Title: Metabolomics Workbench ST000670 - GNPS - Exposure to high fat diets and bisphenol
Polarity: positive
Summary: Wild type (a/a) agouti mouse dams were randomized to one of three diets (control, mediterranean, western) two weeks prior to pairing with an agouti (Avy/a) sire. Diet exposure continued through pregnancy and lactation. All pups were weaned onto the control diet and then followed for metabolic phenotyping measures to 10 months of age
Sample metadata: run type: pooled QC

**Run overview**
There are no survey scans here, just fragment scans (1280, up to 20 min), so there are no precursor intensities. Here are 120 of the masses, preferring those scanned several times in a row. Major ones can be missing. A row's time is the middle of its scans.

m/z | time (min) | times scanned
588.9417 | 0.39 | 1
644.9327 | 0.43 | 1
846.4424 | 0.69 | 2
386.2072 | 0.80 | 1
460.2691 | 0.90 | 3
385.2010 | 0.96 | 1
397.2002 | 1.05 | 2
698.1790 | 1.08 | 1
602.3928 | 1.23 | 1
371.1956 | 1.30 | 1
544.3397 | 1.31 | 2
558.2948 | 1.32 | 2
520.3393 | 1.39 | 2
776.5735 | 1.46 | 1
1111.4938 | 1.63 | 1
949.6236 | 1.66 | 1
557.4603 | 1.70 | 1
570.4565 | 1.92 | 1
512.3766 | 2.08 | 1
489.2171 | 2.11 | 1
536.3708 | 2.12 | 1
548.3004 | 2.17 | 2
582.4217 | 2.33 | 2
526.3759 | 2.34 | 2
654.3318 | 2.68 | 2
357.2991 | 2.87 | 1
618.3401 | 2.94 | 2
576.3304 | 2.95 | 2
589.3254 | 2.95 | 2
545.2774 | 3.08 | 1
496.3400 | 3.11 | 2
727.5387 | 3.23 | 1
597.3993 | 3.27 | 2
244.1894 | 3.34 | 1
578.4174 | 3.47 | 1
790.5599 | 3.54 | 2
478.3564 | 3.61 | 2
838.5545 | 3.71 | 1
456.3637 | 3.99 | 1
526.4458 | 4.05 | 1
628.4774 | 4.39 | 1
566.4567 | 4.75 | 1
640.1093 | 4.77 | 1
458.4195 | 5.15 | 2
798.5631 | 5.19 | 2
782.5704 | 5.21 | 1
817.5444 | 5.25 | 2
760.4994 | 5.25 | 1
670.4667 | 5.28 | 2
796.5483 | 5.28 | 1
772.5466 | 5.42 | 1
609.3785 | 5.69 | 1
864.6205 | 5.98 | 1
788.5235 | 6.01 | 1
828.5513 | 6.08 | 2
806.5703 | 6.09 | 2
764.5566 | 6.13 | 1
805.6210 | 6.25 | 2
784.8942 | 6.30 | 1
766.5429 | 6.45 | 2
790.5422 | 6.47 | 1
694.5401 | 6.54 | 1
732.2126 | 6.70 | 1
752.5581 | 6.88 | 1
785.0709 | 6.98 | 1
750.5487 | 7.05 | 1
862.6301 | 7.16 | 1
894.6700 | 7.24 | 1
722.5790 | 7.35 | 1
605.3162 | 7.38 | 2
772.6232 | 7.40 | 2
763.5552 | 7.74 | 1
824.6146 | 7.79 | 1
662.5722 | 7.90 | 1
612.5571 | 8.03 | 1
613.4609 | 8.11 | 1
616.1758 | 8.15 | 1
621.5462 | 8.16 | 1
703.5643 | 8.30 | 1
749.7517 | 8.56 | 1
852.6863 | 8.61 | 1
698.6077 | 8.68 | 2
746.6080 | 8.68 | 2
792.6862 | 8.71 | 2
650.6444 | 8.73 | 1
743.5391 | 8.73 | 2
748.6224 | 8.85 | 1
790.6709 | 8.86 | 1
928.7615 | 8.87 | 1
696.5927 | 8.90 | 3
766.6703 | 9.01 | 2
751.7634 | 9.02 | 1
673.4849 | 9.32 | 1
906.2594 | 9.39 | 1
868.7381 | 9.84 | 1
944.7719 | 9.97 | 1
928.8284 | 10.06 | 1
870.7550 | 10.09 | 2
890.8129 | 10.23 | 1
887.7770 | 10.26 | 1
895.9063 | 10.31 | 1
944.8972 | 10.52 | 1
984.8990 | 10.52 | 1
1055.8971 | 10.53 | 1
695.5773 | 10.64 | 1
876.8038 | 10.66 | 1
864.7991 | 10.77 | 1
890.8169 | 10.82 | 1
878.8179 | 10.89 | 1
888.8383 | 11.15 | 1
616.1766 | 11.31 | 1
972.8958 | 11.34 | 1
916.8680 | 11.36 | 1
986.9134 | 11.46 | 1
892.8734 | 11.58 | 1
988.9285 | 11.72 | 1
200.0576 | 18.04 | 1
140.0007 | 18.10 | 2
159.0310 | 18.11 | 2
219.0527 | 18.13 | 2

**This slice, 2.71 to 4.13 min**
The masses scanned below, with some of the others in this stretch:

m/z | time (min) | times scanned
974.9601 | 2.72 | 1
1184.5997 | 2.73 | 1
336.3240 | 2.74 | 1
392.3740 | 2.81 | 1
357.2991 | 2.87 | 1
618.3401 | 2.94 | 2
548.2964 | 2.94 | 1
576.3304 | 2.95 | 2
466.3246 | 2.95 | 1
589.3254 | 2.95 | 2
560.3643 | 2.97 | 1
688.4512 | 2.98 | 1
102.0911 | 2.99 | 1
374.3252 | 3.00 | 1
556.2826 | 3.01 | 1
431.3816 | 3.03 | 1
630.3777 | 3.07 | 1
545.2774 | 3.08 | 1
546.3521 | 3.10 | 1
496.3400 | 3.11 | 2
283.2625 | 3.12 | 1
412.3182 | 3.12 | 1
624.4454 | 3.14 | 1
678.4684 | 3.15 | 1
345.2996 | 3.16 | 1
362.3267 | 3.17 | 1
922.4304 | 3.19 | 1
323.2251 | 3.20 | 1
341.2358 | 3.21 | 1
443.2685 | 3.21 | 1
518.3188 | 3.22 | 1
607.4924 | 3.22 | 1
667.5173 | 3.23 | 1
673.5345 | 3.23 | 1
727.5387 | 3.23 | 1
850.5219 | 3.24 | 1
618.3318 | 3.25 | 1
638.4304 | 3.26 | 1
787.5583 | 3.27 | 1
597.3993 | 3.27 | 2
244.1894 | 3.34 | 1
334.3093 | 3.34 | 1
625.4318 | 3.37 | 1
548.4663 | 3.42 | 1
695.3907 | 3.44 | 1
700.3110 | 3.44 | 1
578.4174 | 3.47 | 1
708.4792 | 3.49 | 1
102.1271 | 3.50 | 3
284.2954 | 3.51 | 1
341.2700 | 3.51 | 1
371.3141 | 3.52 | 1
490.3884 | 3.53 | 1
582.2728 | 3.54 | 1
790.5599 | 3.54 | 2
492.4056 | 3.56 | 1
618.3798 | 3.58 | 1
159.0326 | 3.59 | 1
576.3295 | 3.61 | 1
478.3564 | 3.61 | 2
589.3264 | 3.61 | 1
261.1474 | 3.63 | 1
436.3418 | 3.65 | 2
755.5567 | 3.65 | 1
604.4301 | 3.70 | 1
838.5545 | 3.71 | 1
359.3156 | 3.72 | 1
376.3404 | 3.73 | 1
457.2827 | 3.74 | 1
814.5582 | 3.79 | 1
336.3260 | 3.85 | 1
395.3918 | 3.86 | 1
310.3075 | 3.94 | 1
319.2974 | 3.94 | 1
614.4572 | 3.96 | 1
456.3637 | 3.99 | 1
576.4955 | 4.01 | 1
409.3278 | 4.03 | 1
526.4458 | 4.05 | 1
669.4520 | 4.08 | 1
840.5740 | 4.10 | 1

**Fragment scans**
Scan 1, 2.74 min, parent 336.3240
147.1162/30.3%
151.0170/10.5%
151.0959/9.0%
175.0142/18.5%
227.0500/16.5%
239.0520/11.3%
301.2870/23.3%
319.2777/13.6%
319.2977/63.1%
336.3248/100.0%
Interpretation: Mass differences fit NH3 to 319.2977, H2O + NH3 to 301.2870. Tentative formulas, best first: C20H43NNaO+ 0.11.

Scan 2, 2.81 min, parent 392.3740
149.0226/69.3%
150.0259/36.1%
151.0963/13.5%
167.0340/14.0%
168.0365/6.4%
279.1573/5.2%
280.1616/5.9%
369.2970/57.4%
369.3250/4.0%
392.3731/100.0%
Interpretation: Best ion formula, uncertain: C22H50NO4+. The call may need more than this one scan.

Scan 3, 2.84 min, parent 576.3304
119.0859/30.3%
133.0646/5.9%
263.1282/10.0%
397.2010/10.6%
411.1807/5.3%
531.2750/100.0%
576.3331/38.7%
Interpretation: Mass differences fit C2H7N to 531.2750. Low-mass fragments fit 119.0859 C9H11+. Tentative formulas, best first: C28H51NO9P+ 0.33.

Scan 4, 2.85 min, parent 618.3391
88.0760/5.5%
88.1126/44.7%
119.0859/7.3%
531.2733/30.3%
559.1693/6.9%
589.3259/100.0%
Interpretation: Low-mass fragments fit 119.0859 C9H11+, 88.1126 C5H14N+, 88.0760 C4H10NO+.

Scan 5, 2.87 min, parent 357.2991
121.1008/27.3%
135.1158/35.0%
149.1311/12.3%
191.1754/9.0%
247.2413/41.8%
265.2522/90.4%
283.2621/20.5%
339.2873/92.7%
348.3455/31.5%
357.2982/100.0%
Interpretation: Ion formula C21H41O4+; adduct and structure open. Estimated probability 0.98. Likely class: Glycerolipids. A better scan would help confirm this.
Assigned peaks: 121.1008 C9H13+; 247.2413 C18H31+; 265.2522 C18H33O+ loss of C3H8O3; 283.2621 C18H35O2+ loss of C3H6O2; 357.2982 C21H41O4+ precursor

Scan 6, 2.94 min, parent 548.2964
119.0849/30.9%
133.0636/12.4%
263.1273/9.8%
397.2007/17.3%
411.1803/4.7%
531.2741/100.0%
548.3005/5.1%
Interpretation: C33H42NO6+; most likely C33H38O6 as [M+NH4]+. No structure assigned. Estimated probability 0.90.
Assigned peaks: 119.0849 C9H11+; 263.1273 C15H19O4+; 397.2007 C24H29O5+; 411.1803 C24H27O6+; 531.2741 C33H39O6+ loss of NH3; 548.3005 C33H42NO6+ precursor

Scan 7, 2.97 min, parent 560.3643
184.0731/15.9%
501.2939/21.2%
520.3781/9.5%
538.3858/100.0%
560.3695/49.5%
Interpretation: Ion formula C27H56NNaO7P+; adduct and structure open. Much of the strong signal is not assigned to this ion.

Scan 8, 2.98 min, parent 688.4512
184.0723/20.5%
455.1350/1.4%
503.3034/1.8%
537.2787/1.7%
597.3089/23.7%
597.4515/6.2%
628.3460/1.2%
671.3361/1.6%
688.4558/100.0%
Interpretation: Best ion formula, uncertain: C36H67NO9P+.

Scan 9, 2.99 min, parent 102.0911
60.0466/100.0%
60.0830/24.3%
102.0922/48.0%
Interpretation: Best ion formula, uncertain: C5H12NO+.

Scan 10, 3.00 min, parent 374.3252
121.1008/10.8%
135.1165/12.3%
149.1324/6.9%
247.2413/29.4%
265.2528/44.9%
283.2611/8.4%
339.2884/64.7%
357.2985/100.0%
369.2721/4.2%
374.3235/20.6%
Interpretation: Likely the lipid MG 18:1 (C21H40O4, [M+NH4]+). Estimated probability 0.90.
Assigned peaks: 121.1008 C9H13+; 135.1165 C10H15+; 149.1324 C11H17+; 247.2413 C18H31+; 265.2528 C18H33O+; 339.2884 C21H39O3+ loss of H2O + NH3; 357.2985 C21H41O4+ loss of NH3; 374.3235 C21H44NO4+ precursor

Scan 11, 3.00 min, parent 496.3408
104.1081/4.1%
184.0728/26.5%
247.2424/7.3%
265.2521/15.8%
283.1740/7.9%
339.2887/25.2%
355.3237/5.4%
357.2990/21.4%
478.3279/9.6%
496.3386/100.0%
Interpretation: Ion formula C24H51NO7P+; adduct and structure open. Estimated probability 1.00. Likely class: Glycerophospholipids.
Assigned peaks: 104.1081 C5H14NO+; 184.0728 C5H15NO4P+; 247.2424 C18H31+; 265.2521 C18H33O+; 339.2887 C21H39O3+; 357.2990 C21H41O4+; 478.3279 C24H49NO6P+ loss of H2O; 496.3386 C24H51NO7P+ precursor

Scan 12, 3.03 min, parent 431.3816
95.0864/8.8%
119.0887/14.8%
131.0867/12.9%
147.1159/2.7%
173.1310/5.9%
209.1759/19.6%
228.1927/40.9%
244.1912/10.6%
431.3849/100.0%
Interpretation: Low-mass fragments fit 131.0867 C10H11+, 95.0864 C7H11+.

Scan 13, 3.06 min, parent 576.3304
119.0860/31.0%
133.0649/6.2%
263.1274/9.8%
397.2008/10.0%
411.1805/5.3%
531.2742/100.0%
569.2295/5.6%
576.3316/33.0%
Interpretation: Mass differences fit C2H7N to 531.2742. Low-mass fragments fit 119.0860 C9H11+. Tentative formulas, best first: C28H51NO9P+ 0.33.

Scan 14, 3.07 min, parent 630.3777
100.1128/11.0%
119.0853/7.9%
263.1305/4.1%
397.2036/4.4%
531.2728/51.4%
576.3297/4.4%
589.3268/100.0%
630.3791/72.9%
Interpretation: Low-mass fragments fit 119.0853 C9H11+, 100.1128 C6H14N+.

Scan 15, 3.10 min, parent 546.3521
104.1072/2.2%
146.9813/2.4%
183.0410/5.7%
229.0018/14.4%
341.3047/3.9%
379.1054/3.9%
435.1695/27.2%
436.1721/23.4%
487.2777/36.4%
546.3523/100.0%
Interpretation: Tentatively the lipid LPC 18:0 or its isomer PC O-18:0 (C26H54NO7P, [M+Na]+).

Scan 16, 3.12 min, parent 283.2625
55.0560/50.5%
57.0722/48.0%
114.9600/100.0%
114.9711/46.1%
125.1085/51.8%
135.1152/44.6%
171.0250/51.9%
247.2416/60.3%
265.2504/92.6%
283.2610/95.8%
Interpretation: Mass differences fit 2 H2O to 247.2416.

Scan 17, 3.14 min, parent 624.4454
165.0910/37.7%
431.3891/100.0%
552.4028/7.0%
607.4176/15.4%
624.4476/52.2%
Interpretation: C35H62NO8+; most likely C35H58O8 as [M+NH4]+. No structure assigned. Estimated probability 1.00. Likely class: Prenol lipids.
Ranked candidates for C35H58O8 [M+NH4]+: Cc1c(C)c2c(c(C)c1OC1OC(C(=O)O)C(O)C(O)C1O)CCC(C)(CCCC(C)CCCC(C)CCCC(C)C)O2 (in silico) 0.23; other 0.77
Assigned peaks: 165.0910 C10H13O2+; 431.3891 C29H51O2+; 607.4176 C35H59O8+ loss of NH3; 624.4476 C35H62NO8+ precursor

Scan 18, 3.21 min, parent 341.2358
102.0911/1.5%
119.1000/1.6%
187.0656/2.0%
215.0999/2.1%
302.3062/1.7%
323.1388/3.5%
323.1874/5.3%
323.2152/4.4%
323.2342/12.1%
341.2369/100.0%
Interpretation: Best ion formula, uncertain: C21H35NaP+. May be an in-source fragment.

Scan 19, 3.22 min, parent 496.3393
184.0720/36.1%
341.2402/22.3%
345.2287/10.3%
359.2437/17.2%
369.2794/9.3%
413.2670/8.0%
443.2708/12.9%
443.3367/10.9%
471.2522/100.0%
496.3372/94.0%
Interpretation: Level 3: LPC 16:0 | C24H50NO7P | [M+H]+. Branching and the place of the chain on the backbone are not determined.
Assigned peaks: 413.2670 C19H42O7P+ loss of C5H9N; 496.3372 C24H51NO7P+ precursor

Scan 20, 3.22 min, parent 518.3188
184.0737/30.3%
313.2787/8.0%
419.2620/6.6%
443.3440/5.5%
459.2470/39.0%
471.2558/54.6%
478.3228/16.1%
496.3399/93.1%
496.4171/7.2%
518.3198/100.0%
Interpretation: Best ion formula, uncertain: C24H50NNaO7P+. A better scan would help confirm this.

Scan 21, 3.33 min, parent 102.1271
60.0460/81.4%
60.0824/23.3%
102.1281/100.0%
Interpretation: Best ion formula, uncertain: C6H16N+.

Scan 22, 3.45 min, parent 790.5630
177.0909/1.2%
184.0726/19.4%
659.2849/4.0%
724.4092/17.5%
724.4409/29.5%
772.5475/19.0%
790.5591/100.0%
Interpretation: Best ion formula, uncertain: C42H81NO10P+. A better scan would help confirm this.

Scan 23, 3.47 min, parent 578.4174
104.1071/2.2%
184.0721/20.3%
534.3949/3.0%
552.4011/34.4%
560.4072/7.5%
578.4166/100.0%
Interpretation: Fragments are those of a lysophosphatidylcholine. Mass fits LPC 22:1, C30H60NO7P, as [M+H]+. The chain is known only by its carbons and double bonds.
Assigned peaks: 104.1071 C5H14NO+; 534.3949 C28H57NO6P+ loss of C2H4O; 552.4011 C28H59NO7P+ loss of C2H2; 560.4072 C30H59NO6P+ loss of H2O; 578.4166 C30H61NO7P+ precursor

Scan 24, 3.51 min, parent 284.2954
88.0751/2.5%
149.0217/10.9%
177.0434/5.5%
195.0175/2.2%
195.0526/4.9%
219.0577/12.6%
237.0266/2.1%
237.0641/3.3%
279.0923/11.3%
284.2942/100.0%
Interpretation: C18H38NO+; most likely C18H37NO as [M+H]+. No structure assigned.

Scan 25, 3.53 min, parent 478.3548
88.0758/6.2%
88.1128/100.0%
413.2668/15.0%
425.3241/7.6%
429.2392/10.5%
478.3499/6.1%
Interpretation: Low-mass fragments fit 88.1128 C5H14N+, 88.0758 C4H10NO+. Tentative formulas, best first: C28H48NO5+ 0.34.

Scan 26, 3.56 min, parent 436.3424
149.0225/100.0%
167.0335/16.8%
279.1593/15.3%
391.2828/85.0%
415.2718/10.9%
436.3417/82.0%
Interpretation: C26H46NO4+; most likely C26H42O4 as [M+NH4]+. No structure assigned. Estimated probability 0.94. Likely class: Benzene and substituted derivatives.
Assigned peaks: 149.0225 C8H5O3+; 167.0335 C8H7O4+; 279.1593 C16H23O4+; 391.2828 C24H39O4+ loss of C2H7N; 436.3417 C26H46NO4+ precursor

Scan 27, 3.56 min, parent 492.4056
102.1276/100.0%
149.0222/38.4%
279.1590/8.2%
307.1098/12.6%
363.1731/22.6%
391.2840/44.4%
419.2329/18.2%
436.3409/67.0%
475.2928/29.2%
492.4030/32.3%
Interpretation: Best ion formula, uncertain: C30H54NO4+. The call may need more than this one scan. Estimated probability 0.66.
Assigned peaks: 279.1590 C16H23O4+; 391.2840 C24H39O4+; 436.3409 C26H46NO4+ loss of C4H8; 492.4030 C30H54NO4+ precursor

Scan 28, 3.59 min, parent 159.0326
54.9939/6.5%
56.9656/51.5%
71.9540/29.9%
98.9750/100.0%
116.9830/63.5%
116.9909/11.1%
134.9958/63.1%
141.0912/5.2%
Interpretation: Reads as inorganic or metal-containing ion. Estimated probability 0.80.

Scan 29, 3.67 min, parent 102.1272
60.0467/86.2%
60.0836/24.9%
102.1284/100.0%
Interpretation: Best ion formula, uncertain: C6H16N+.

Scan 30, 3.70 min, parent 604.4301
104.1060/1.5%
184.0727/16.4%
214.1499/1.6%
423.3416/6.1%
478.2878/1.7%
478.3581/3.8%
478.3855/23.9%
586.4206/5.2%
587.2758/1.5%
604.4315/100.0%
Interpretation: Best ion formula, uncertain: C32H63NO7P+. Estimated probability 0.83. Likely class: Glycerophospholipids. A better scan would help confirm this.
Assigned peaks: 104.1060 C5H14NO+; 184.0727 C5H15NO4P+; 478.3581 C29H51O3P+•; 586.4206 C32H61NO6P+ loss of H2O; 604.4315 C32H63NO7P+ precursor

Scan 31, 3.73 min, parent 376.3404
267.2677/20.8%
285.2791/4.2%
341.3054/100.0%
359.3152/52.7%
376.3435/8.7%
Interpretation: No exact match. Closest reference: MG 16:0 ([M+NH4]+ 348.3108), shifted by +28.0313 (+C2H4). 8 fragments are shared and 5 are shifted. Likely C21H42O4, observed as [M+NH4]+. The link is tentative.
Assigned peaks: 267.2677 C18H35O+; 285.2791 C18H37O2+ loss of C3H9NO2; 341.3054 C21H41O3+ loss of H2O + NH3; 359.3152 C21H43O4+ loss of NH3; 376.3435 C21H46NO4+ precursor

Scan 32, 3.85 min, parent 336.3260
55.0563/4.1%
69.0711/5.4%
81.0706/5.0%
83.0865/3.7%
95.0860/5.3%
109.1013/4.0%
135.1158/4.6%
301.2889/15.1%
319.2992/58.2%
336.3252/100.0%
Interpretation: Ion formula C22H42NO+; adduct and structure open. Estimated probability 0.99.
Assigned peaks: 81.0706 C6H9+; 83.0865 C6H11+; 95.0860 C7H11+; 109.1013 C8H13+; 301.2889 C22H37+ loss of H2O + NH3; 319.2992 C22H39O+ loss of NH3; 336.3252 C22H42NO+ precursor

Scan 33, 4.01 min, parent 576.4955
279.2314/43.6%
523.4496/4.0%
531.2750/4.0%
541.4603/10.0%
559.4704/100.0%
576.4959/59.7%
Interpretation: C36H66NO4+; most likely C36H62O4 as [M+NH4]+. No structure assigned. Estimated probability 0.97. Likely class: Fatty Acyls.
Assigned peaks: 279.2314 C18H31O2+; 523.4496 C36H59O2+ loss of 2 H2O + NH3; 541.4603 C36H61O3+ loss of H2O + NH3; 559.4704 C36H63O4+ loss of NH3; 576.4959 C36H66NO4+ precursor

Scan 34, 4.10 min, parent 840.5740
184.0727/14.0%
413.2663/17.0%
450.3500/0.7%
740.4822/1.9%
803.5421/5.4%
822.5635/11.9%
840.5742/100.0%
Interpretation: Tentatively the lipid PC 38:5;O2 (C46H82NO10P, [M+H]+). Estimated probability 0.61.
Assigned peaks: 184.0727 C5H15NO4P+; 740.4822 C40H71NO9P+; 803.5421 C46H78NO8P+•; 822.5635 C46H81NO9P+ loss of H2O; 840.5742 C46H83NO10P+ precursor

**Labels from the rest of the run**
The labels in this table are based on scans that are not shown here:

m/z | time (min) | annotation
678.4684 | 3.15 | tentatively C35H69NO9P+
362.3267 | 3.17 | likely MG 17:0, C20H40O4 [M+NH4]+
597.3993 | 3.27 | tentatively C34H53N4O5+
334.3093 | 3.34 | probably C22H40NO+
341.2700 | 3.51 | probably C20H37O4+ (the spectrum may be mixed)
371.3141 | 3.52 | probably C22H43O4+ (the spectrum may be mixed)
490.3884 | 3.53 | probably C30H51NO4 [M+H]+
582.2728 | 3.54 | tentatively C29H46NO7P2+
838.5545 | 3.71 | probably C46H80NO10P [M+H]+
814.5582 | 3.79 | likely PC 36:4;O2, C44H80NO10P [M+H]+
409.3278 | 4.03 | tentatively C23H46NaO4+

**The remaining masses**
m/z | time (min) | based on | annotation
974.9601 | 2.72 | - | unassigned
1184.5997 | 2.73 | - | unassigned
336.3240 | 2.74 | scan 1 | unassigned
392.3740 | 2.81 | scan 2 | tentatively C22H50NO4+
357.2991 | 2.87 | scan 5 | probably C21H41O4+
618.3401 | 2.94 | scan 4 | unassigned
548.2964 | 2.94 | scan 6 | probably C33H38O6 [M+NH4]+
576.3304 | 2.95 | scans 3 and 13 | unassigned
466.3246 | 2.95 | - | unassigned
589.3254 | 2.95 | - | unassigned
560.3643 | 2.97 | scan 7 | probably C27H56NNaO7P+ (the spectrum may be mixed)
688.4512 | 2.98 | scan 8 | tentatively C36H67NO9P+
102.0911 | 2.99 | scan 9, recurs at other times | tentatively C5H12NO+ (perhaps background, or a peak's tail)
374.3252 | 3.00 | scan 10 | likely MG 18:1, C21H40O4 [M+NH4]+
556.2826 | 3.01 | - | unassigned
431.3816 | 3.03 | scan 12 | unassigned
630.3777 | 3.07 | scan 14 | unassigned
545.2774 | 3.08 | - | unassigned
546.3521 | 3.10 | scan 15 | tentatively LPC 18:0 or its isomer PC O-18:0, C26H54NO7P [M+Na]+
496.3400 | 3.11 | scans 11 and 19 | LPC 16:0, C24H50NO7P [M+H]+
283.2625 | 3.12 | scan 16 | unassigned
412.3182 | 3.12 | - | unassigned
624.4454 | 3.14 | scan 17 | probably C35H58O8 [M+NH4]+
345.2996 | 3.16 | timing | probably [M+H]+ of the molecule that gives 362.3267 (likely MG 17:0)
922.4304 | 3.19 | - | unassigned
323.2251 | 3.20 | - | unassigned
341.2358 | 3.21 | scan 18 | tentatively C21H35NaP+
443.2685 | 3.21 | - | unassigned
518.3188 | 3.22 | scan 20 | tentatively C24H50NNaO7P+
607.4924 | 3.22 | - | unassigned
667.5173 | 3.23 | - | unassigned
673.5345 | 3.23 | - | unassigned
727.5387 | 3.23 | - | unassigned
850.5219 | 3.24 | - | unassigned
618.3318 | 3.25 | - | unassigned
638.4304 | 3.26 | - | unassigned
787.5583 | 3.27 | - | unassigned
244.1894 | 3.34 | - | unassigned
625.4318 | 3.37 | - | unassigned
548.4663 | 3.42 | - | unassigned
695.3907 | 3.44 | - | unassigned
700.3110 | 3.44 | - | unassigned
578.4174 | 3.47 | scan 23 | LPC 22:1, C30H60NO7P [M+H]+
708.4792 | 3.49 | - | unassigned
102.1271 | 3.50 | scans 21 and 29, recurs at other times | tentatively C6H16N+ (perhaps background, or a peak's tail)
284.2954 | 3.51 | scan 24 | probably C18H37NO [M+H]+
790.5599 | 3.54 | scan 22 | tentatively C42H81NO10P+
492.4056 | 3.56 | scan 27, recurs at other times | tentatively C30H54NO4+ (perhaps background, or a peak's tail)
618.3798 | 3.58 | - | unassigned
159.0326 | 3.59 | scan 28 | probably an inorganic or metal-containing ion
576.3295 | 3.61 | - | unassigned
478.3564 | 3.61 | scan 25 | unassigned
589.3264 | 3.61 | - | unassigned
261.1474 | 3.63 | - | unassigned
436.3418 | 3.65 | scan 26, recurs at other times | probably C26H42O4 [M+NH4]+ (perhaps background, or a peak's tail)
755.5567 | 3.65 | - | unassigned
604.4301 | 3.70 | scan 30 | tentatively C32H63NO7P+
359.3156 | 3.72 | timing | probably [M+H]+ of the molecule that gives 376.3404 (C21H42O4)
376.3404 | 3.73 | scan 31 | probably C21H42O4 [M+NH4]+
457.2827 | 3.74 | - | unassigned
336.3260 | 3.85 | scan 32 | C22H42NO+
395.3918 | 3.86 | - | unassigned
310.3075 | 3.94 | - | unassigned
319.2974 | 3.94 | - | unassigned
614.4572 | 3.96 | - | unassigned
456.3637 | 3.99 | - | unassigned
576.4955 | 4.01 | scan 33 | probably C36H62O4 [M+NH4]+
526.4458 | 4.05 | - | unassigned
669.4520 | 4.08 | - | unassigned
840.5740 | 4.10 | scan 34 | tentatively PC 38:5;O2, C46H82NO10P [M+H]+

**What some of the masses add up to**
- At 3.17 min, 2 masses probably come from one molecule, likely MG 17:0 (C20H40O4): 362.3267 [M+NH4]+ and 345.2996 [M+H]+.
- At 3.73 min, 2 masses probably come from one molecule, C21H42O4: 376.3404 [M+NH4]+ and 359.3156 [M+H]+.